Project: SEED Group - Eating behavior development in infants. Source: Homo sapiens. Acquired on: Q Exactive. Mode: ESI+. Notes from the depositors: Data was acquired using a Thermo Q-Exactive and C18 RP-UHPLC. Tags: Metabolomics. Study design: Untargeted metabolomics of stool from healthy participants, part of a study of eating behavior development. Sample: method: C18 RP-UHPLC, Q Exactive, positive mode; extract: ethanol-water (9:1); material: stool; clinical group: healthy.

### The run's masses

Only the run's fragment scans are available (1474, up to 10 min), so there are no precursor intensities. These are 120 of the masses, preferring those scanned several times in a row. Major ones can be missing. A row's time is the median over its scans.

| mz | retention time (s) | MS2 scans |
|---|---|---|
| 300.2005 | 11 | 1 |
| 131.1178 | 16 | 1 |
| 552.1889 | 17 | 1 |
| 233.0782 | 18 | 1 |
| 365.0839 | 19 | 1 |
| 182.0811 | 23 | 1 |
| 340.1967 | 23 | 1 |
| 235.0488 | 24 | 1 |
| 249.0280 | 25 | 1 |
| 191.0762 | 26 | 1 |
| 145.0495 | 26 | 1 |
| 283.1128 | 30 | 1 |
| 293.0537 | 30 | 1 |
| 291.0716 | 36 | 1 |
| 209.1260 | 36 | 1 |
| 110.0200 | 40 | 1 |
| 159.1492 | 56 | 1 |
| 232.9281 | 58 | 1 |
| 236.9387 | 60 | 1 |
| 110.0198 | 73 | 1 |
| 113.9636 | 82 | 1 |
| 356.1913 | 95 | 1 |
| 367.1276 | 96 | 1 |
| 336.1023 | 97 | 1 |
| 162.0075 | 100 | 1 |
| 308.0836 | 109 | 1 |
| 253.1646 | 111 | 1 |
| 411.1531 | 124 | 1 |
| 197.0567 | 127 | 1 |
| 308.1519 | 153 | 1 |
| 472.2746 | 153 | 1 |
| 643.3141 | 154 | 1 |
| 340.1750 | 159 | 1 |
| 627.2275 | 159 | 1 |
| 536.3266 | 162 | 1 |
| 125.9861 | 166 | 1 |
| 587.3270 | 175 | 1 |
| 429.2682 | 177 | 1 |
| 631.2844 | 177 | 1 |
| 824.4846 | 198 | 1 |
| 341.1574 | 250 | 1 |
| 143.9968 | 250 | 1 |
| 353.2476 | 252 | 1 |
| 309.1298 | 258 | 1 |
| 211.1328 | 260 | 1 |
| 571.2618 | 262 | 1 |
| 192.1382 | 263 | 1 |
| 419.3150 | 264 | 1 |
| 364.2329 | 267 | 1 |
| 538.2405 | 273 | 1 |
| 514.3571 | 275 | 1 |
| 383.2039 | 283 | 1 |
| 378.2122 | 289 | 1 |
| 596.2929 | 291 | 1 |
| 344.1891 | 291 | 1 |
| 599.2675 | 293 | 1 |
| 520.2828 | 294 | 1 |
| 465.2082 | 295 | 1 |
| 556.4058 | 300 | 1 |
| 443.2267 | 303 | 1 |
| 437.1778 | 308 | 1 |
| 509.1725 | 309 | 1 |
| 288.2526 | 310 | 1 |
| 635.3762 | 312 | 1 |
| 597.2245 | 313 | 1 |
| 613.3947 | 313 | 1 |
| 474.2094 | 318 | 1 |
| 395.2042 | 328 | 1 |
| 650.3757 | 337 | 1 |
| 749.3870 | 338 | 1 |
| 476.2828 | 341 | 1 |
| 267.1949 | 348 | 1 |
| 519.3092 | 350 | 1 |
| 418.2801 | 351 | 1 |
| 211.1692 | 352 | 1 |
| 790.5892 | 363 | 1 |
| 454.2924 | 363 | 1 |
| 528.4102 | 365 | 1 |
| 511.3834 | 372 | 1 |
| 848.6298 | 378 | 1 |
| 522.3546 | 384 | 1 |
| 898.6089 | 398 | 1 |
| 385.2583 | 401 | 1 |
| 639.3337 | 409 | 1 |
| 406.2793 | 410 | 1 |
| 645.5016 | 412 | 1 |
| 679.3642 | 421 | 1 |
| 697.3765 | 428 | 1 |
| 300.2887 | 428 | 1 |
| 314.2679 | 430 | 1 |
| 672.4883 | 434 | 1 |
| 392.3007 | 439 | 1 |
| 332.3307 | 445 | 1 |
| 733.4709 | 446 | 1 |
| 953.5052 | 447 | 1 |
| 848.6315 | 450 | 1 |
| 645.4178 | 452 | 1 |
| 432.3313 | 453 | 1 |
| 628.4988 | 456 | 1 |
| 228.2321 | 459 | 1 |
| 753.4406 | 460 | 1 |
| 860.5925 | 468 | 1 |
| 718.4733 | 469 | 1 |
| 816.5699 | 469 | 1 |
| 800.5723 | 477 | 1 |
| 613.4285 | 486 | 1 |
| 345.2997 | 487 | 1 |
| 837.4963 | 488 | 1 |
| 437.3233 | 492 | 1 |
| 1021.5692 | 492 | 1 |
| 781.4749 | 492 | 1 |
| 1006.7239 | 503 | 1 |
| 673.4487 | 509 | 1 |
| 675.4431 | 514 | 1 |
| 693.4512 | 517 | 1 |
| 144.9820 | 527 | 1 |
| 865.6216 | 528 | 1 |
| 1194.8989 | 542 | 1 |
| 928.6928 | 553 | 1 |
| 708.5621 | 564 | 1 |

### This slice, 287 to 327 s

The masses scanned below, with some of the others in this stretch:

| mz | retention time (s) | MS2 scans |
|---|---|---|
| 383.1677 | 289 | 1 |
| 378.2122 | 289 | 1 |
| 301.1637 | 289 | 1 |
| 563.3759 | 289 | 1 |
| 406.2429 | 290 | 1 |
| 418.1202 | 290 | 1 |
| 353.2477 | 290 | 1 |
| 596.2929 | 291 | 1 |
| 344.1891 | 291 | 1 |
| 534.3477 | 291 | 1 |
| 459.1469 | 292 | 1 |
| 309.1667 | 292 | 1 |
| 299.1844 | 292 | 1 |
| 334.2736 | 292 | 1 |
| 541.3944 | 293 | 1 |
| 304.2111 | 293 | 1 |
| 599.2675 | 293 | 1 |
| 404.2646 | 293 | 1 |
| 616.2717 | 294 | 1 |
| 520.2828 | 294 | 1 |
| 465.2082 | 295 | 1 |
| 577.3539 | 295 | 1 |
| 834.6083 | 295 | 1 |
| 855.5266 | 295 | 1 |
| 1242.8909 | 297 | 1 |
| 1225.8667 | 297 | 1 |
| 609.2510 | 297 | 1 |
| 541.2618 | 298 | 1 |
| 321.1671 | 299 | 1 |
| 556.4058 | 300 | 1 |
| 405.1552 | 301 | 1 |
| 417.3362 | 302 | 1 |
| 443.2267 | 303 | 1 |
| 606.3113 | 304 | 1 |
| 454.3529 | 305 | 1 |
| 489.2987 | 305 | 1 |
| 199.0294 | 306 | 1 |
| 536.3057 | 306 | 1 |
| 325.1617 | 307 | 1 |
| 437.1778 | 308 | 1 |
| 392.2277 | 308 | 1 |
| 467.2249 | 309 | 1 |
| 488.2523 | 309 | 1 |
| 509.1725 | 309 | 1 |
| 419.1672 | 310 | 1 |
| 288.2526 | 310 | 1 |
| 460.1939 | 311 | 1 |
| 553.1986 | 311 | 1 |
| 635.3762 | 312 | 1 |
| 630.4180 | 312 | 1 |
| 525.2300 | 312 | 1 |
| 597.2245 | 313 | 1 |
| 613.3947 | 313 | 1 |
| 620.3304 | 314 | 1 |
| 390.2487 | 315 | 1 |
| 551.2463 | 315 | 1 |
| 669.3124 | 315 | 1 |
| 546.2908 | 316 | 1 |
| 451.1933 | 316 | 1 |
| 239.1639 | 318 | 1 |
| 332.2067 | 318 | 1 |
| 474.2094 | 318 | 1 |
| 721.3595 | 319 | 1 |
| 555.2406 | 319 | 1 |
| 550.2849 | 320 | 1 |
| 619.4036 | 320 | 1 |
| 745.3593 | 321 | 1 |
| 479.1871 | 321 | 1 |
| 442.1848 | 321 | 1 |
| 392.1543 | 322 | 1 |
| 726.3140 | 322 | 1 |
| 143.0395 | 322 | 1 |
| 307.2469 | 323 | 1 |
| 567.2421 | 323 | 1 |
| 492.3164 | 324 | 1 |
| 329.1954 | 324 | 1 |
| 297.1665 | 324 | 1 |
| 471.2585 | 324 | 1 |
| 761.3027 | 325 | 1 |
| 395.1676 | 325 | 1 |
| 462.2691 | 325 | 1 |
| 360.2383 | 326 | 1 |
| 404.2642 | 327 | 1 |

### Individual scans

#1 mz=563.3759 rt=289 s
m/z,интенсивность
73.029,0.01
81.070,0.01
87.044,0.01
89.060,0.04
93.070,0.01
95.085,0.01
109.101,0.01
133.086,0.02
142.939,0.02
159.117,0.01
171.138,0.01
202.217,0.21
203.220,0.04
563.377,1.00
Ion formula C27H56NaO10+; adduct and structure open. This ion alone may not settle the call.

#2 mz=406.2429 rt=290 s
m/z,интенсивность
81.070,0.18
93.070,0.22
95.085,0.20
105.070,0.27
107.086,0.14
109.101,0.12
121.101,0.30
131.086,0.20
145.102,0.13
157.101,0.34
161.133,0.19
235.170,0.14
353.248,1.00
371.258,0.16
Ion C19H36NO8+, likely [M+NH4]+ of C19H32O8; structure open. Confidence 0.76.

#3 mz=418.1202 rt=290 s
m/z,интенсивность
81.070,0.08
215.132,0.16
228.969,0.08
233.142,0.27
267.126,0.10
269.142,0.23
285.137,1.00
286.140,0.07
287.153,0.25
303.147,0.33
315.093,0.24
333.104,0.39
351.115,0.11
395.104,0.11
Likely metal adduct ion. Confidence 0.57.

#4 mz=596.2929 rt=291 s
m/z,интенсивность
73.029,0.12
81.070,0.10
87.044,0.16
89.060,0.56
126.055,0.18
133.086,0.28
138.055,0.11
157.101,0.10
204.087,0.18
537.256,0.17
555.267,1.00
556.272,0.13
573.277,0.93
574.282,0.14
Low-mass fragments fit 138.055 C7H8NO2+, 126.055 C6H8NO2+, 89.060 C4H9O2+, 87.044 C4H7O2+, 73.029 C3H5O2+. Commonly read as 89.060 (polyethylene glycol unit), though other structures fit.

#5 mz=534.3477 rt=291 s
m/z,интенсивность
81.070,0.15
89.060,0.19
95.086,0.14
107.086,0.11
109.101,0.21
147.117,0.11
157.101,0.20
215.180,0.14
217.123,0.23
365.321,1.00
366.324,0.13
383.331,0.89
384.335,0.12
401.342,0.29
Ion formula probably C27H52NO7S+. This scan alone may not settle the call.

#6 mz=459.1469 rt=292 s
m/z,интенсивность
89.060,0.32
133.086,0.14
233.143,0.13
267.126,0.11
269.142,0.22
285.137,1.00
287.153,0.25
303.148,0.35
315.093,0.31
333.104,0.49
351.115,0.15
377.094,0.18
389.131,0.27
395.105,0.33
Low-mass fragments fit 89.060 C4H9O2+. Commonly read as 89.060 (polyethylene glycol unit), though other structures fit.

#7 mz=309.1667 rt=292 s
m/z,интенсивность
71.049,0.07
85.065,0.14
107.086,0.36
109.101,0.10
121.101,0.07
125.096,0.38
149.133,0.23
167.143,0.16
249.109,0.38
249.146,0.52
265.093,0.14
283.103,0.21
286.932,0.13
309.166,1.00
Mass differences fit C2H4O2 to 249.146. Ion formula probably C15H26NaO5+. This scan alone may not settle the call. Confidence 0.66.

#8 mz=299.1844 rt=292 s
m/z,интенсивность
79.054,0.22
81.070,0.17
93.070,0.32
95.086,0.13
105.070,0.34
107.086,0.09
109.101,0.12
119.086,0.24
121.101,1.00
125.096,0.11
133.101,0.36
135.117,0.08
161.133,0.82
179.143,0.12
Peaks explained: 161.133 C12H17+, 119.086 C9H11+, 105.070 C8H9+, 93.070 C7H9+. Ion C16H27O5+, likely [M+H]+ of C16H26O5; structure open. Confidence 0.75.

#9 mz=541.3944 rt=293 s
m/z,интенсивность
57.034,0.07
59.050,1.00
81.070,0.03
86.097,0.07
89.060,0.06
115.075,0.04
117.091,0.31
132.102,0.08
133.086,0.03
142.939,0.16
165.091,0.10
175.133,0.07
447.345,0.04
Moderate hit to PPG (9), CC(O)COC(C)COC(C)COC(C)COC(C)COC(C)COC(C)COC(C)COC(C)CO; C27H56O10 as [M+H]+. The formula is firmer than the structure. Class: Organic oxygen compounds / Organooxygen compounds.

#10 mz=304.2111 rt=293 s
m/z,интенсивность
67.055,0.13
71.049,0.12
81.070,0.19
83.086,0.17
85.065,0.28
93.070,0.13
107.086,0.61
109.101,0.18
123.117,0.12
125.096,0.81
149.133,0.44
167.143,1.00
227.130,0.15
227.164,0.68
Peaks explained: 167.143 C11H19O+, 125.096 C8H13O+. Ion C15H30NO5+, likely [M+NH4]+ of C15H26O5; structure open. Confidence 0.79.

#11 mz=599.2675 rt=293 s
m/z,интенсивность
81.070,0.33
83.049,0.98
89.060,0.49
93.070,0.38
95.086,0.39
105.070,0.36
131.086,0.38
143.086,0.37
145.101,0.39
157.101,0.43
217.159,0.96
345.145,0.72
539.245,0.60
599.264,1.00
Mass differences fit C2H4O2 to 539.245. Ion formula probably C27H44NaO13+. This ion alone may not settle the call. Confidence 0.65.

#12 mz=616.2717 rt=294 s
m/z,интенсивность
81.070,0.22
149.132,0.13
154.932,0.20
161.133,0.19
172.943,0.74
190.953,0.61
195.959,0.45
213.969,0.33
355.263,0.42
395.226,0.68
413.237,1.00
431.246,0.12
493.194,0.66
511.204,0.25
Low-mass fragments fit 161.133 C12H17+, 149.132 C11H17+, 81.070 C6H9+.

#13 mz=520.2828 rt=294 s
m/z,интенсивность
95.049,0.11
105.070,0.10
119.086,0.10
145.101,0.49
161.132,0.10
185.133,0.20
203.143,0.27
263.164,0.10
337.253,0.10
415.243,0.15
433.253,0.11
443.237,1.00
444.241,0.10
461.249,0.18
Low-mass fragments fit 161.132 C12H17+, 145.101 C11H13+, 119.086 C9H11+, 105.070 C8H9+, 95.049 C6H7O+.

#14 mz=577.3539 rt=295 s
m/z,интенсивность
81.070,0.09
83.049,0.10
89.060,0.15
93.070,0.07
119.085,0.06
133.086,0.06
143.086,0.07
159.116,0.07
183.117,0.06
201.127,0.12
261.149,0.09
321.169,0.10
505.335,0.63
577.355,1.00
Low-mass fragments fit 143.086 C11H11+, 93.070 C7H9+, 89.060 C4H9O2+, 83.049 C5H7O+, 81.070 C6H9+. Commonly read as 89.060 (polyethylene glycol unit), though other structures fit. Candidate ion formulas, none certain: C33H53O6S+, score 0.31.

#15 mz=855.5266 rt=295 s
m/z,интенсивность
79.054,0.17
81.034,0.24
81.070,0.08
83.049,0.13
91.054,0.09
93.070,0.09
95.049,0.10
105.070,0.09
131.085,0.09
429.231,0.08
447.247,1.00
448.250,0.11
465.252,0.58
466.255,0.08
Low-mass fragments fit 131.085 C10H11+, 95.049 C6H7O+, 83.049 C5H7O+, 81.034 C5H5O+, 79.054 C6H7+.

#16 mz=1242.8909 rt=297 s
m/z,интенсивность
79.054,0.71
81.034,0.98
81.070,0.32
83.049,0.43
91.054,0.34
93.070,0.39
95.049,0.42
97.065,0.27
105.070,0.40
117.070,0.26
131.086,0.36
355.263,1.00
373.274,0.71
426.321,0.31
Low-mass fragments fit 105.070 C8H9+, 95.049 C6H7O+, 83.049 C5H7O+, 81.034 C5H5O+, 79.054 C6H7+.

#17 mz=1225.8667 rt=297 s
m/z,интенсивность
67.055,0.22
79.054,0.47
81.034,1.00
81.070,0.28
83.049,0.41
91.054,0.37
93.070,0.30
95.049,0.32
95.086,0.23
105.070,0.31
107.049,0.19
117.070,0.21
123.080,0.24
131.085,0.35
Low-mass fragments fit 131.085 C10H11+, 91.054 C7H7+, 83.049 C5H7O+, 81.034 C5H5O+, 79.054 C6H7+. Commonly read as 91.054 (benzyl or tropylium), though other structures fit.

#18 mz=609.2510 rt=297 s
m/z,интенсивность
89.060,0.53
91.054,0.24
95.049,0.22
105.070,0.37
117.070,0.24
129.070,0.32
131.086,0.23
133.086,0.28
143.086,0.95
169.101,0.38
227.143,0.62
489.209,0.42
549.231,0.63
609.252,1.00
Mass differences fit C2H4O2 to 549.231. Fragment formulas: 489.209 C24H34NaO9+, 227.143 C16H19O+, 169.101 C13H13+, 143.086 C11H11+, 105.070 C8H9+, 89.060 C4H9O2+. Ion C28H42NaO13+, likely [M+Na]+ of C28H42O13; structure open. Confidence 0.84.

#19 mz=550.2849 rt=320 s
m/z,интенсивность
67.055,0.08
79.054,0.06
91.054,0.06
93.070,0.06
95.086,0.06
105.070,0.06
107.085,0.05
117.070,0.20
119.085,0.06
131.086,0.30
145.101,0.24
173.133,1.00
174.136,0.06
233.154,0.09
Fragments: 173.133 C13H17+, 145.101 C11H13+, 131.086 C10H11+. Ion C25H44NO12+, likely [M+NH4]+ of C25H40O12; structure open. Confidence 0.79.

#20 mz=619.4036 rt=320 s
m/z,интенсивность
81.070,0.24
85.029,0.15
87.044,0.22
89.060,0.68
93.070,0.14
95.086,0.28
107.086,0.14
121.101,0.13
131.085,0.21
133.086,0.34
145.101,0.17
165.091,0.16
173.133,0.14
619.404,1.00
Ion formula probably C30H60NaO11+. This ion alone may not settle the call. Confidence 0.56.

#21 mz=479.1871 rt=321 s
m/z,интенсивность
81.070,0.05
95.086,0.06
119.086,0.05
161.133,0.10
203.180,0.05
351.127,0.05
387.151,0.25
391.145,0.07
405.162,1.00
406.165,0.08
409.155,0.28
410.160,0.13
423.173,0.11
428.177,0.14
Low-mass fragments fit 161.133 C12H17+, 119.086 C9H11+, 95.086 C7H11+.

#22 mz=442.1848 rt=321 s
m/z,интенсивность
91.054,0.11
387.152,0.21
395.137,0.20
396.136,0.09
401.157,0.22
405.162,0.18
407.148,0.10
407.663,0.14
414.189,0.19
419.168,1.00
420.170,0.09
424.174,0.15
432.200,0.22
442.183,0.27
Mass differences fit H2O to 424.174, CO to 414.189. Low-mass fragments fit 91.054 C7H7+.

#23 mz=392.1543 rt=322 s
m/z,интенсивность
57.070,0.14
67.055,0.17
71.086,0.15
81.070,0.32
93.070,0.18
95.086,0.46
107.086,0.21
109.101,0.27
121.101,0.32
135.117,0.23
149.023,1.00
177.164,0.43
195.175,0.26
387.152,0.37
Candidate ion formulas, none certain: C16H26NO10+, score 0.85. Top candidate: [M+NH4]+ of C16H22O10. If C16H26NO10+: peaks explained: 177.164 C13H21+, 149.023 C8H5O3+, 95.086 C7H11+, 81.070 C6H9+.

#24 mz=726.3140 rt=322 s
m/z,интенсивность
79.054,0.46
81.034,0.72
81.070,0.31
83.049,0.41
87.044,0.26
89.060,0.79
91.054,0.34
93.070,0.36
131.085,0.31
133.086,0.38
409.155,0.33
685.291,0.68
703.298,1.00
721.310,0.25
Low-mass fragments fit 93.070 C7H9+, 89.060 C4H9O2+, 83.049 C5H7O+, 81.034 C5H5O+, 79.054 C6H7+. Commonly read as 89.060 (polyethylene glycol unit), though other structures fit.

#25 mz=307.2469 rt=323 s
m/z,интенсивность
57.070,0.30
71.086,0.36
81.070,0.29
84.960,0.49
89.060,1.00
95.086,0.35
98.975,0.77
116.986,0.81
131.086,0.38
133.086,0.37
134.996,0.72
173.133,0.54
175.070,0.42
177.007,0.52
Ion formula probably C16H35O5+. This ion alone may not settle the call.

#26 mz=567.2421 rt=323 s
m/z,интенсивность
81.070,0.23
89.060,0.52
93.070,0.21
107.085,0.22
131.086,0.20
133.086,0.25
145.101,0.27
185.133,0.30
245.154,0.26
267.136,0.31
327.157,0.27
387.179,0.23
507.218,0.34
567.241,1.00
Mass differences fit C6H12O6 to 387.179. Assigned product ions: 327.157 C18H24NaO4+, 267.136 C16H20NaO2+, 245.154 C16H21O2+, 185.133 C14H17+, 145.101 C11H13+, 89.060 C4H9O2+. Ion formula probably C26H40NaO12+. Confidence 0.59.

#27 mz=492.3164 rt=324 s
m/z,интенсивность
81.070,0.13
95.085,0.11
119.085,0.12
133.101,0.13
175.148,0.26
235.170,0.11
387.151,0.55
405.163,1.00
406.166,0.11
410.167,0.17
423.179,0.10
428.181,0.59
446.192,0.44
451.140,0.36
Ion formula C24H46NO9+; adduct and structure open. This scan alone may not settle the call. Much of the strong signal is not assigned to this ion.

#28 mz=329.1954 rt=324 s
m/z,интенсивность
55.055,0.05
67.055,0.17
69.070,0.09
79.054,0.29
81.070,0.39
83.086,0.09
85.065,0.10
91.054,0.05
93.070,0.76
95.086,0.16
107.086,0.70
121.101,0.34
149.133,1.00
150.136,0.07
Mass differences fit C6H12O6 to 149.133. Assigned ions: 149.133 C11H17+, 107.086 C8H11+, 93.070 C7H9+. Ion C17H29O6+, likely [M+H]+ of C17H28O6; structure open. Confidence 0.86. Likely class: Carboxylic acids and derivatives.

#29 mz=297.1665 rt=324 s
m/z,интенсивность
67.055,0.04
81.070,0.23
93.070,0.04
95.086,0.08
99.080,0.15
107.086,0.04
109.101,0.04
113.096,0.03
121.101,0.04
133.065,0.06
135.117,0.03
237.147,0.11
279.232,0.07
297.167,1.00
Mass differences fit C2H4O2 to 237.147. Low-mass fragments fit 107.086 C8H11+, 99.080 C6H11O+, 95.086 C7H11+, 81.070 C6H9+, 67.055 C5H7+.

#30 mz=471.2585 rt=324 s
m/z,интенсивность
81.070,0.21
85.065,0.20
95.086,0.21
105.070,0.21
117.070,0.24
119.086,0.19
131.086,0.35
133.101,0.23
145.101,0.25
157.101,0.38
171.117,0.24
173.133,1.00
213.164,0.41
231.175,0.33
Assigned ions: 213.164 C16H21+, 173.133 C13H17+. Ion formula probably C24H39O9+. Confidence 0.62.

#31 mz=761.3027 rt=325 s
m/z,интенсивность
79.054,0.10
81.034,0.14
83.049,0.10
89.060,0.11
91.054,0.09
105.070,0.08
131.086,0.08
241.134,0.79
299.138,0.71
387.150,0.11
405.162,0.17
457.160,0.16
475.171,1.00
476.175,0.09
Assigned ions: 475.171 C23H27N2O9+, 457.160 C23H25N2O8+, 299.138 C17H19N2O3+, 241.134 C15H17N2O+, 89.060 C4H9O2+, 81.034 C5H5O+. Ion C39H45N4O12+, likely [M+H]+ of C39H44N4O12; structure open. Confidence 0.88. Likely class: Tetrapyrroles and derivatives.
Structure candidates for C39H44N4O12 [M+H]+, most likely first:
  Bilirubin glucuronide, C=CC1=C(C)C(=Cc2[nH]c(Cc3[nH]c(C=C4NC(=O)C(C)=C4C=C)c(C)c3CCC(=O)O)c(CCC(=O)OC3OC(C(=O)O)C(O)C(O)C3O)c2C)NC1=O (0.25)
  mono(glucosyluronic acid)bilirubin, C=CC1=C(C)C(=Cc2[nH]c(Cc3[nH]c(C=C4NC(=O)C(C)=C4C=C)c(C)c3CCC(=O)OC3OC(C(=O)O)C(O)C(O)C3O)c(CCC(=O)O)c2C)NC1=O (0.21)
  C=CC1=C(C)C(=Cc2[nH]c(Cc3[nH]c(C=C4NC(=O)C(C)=C4C=C)c(C)c3CCC(=O)O)c(CCC(=O)OC3C(O)OC(C(=O)O)C(O)C3O)c2C)NC1=O (0.06)
  none of these (0.48)

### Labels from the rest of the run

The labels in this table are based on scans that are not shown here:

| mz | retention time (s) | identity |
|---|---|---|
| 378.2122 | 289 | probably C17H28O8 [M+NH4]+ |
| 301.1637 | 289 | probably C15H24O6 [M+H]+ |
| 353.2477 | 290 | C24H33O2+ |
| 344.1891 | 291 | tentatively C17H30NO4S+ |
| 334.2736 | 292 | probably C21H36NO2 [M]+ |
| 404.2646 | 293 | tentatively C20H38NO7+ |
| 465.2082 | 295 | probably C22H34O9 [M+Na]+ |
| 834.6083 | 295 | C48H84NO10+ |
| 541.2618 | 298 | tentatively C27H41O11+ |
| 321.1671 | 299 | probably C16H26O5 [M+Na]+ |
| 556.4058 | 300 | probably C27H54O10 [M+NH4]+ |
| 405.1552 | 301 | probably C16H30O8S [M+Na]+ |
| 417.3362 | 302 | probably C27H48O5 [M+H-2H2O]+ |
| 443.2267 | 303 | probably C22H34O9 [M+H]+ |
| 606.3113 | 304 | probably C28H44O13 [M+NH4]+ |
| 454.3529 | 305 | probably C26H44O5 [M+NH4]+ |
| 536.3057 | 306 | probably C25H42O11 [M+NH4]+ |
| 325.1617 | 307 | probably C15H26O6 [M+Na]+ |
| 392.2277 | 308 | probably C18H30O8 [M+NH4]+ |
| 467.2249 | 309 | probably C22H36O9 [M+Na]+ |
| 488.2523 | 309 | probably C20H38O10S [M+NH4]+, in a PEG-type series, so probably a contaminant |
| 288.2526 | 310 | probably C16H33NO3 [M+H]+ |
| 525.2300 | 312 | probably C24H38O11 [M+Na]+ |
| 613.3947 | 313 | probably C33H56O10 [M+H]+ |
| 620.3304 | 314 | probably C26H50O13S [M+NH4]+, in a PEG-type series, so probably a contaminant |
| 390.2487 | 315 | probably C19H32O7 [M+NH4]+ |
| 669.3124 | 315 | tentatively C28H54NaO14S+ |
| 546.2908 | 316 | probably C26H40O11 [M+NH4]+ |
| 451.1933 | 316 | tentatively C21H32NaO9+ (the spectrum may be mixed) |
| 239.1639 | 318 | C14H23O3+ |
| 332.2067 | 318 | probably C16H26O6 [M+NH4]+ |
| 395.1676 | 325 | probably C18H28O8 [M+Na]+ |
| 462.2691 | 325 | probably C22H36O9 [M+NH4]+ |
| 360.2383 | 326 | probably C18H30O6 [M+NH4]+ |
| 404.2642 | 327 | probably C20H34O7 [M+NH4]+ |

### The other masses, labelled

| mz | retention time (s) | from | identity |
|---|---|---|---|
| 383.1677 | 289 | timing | probably [M+Na]+ of the molecule that gives 378.2122 (C17H28O8) |
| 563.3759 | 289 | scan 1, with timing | probably [M+Na]+ of the molecule that gives 541.3944 (tentatively PPG (9) or an isomer), usually a lab contaminant |
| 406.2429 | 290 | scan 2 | probably C19H32O8 [M+NH4]+ |
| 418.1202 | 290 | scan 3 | probably a metal adduct ion |
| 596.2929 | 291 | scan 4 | unknown |
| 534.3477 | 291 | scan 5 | tentatively C27H52NO7S+ |
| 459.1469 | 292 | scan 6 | unknown |
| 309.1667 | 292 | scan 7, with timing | probably [M+Na]+ of the molecule that gives 304.2111 (C15H26O5) |
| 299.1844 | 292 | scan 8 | probably C16H26O5 [M+H]+ |
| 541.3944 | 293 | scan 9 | tentatively PPG (9) or an isomer, C27H56O10 [M+H]+, usually a lab contaminant |
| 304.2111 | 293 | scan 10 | probably C15H26O5 [M+NH4]+ |
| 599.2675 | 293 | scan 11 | tentatively C27H44NaO13+ |
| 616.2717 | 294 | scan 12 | unknown |
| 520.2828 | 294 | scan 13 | unknown |
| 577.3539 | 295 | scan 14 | unknown |
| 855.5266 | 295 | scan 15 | unknown |
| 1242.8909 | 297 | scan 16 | unknown |
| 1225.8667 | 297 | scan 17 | unknown |
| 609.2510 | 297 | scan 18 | probably C28H42O13 [M+Na]+ |
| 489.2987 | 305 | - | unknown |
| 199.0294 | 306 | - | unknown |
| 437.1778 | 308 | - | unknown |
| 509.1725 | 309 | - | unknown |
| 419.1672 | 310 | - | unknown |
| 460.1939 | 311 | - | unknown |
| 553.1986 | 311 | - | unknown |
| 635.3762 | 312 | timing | probably [M+Na]+ of the molecule that gives 613.3947 (C33H56O10) |
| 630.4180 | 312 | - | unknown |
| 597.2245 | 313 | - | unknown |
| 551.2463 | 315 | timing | probably [M+Na]+ of the molecule that gives 546.2908 (C26H40O11) |
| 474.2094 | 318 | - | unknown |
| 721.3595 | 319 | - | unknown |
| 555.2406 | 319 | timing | probably [M+Na]+ of the molecule that gives 550.2849 (C25H40O12) |
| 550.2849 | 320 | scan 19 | probably C25H40O12 [M+NH4]+ |
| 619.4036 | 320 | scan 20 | tentatively C30H60NaO11+ |
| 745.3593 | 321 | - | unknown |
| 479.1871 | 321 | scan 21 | unknown |
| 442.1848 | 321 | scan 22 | unknown |
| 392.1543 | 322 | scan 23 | unknown |
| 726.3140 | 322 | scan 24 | unknown |
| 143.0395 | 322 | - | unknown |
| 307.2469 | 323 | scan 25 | tentatively C16H35O5+ |
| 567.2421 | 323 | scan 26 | tentatively C26H40NaO12+ |
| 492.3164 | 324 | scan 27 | probably C24H46NO9+ (the spectrum may be mixed) |
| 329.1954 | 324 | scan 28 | probably C17H28O6 [M+H]+ |
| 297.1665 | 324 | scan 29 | unknown |
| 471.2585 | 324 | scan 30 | tentatively C24H39O9+ |
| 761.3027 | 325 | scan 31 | probably C39H44N4O12 [M+H]+ |

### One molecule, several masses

- At 289 s, 2 masses probably come from one molecule, C17H28O8: 378.2122 [M+NH4]+ and 383.1677 [M+Na]+.
- At 293 s, 2 masses probably come from one molecule, tentatively PPG (9) or an isomer (C27H56O10), usually a lab contaminant: 541.3944 [M+H]+ and 563.3759 [M+Na]+.
- At 293 s, 2 masses probably come from one molecule, C15H26O5: 304.2111 [M+NH4]+ and 309.1667 [M+Na]+.
- At 313 s, 2 masses probably come from one molecule, C33H56O10: 613.3947 [M+H]+ and 635.3762 [M+Na]+.
- At 316 s, 2 masses probably come from one molecule, C26H40O11: 546.2908 [M+NH4]+ and 551.2463 [M+Na]+.
- At 320 s, 2 masses probably come from one molecule, C25H40O12: 550.2849 [M+NH4]+ and 555.2406 [M+Na]+.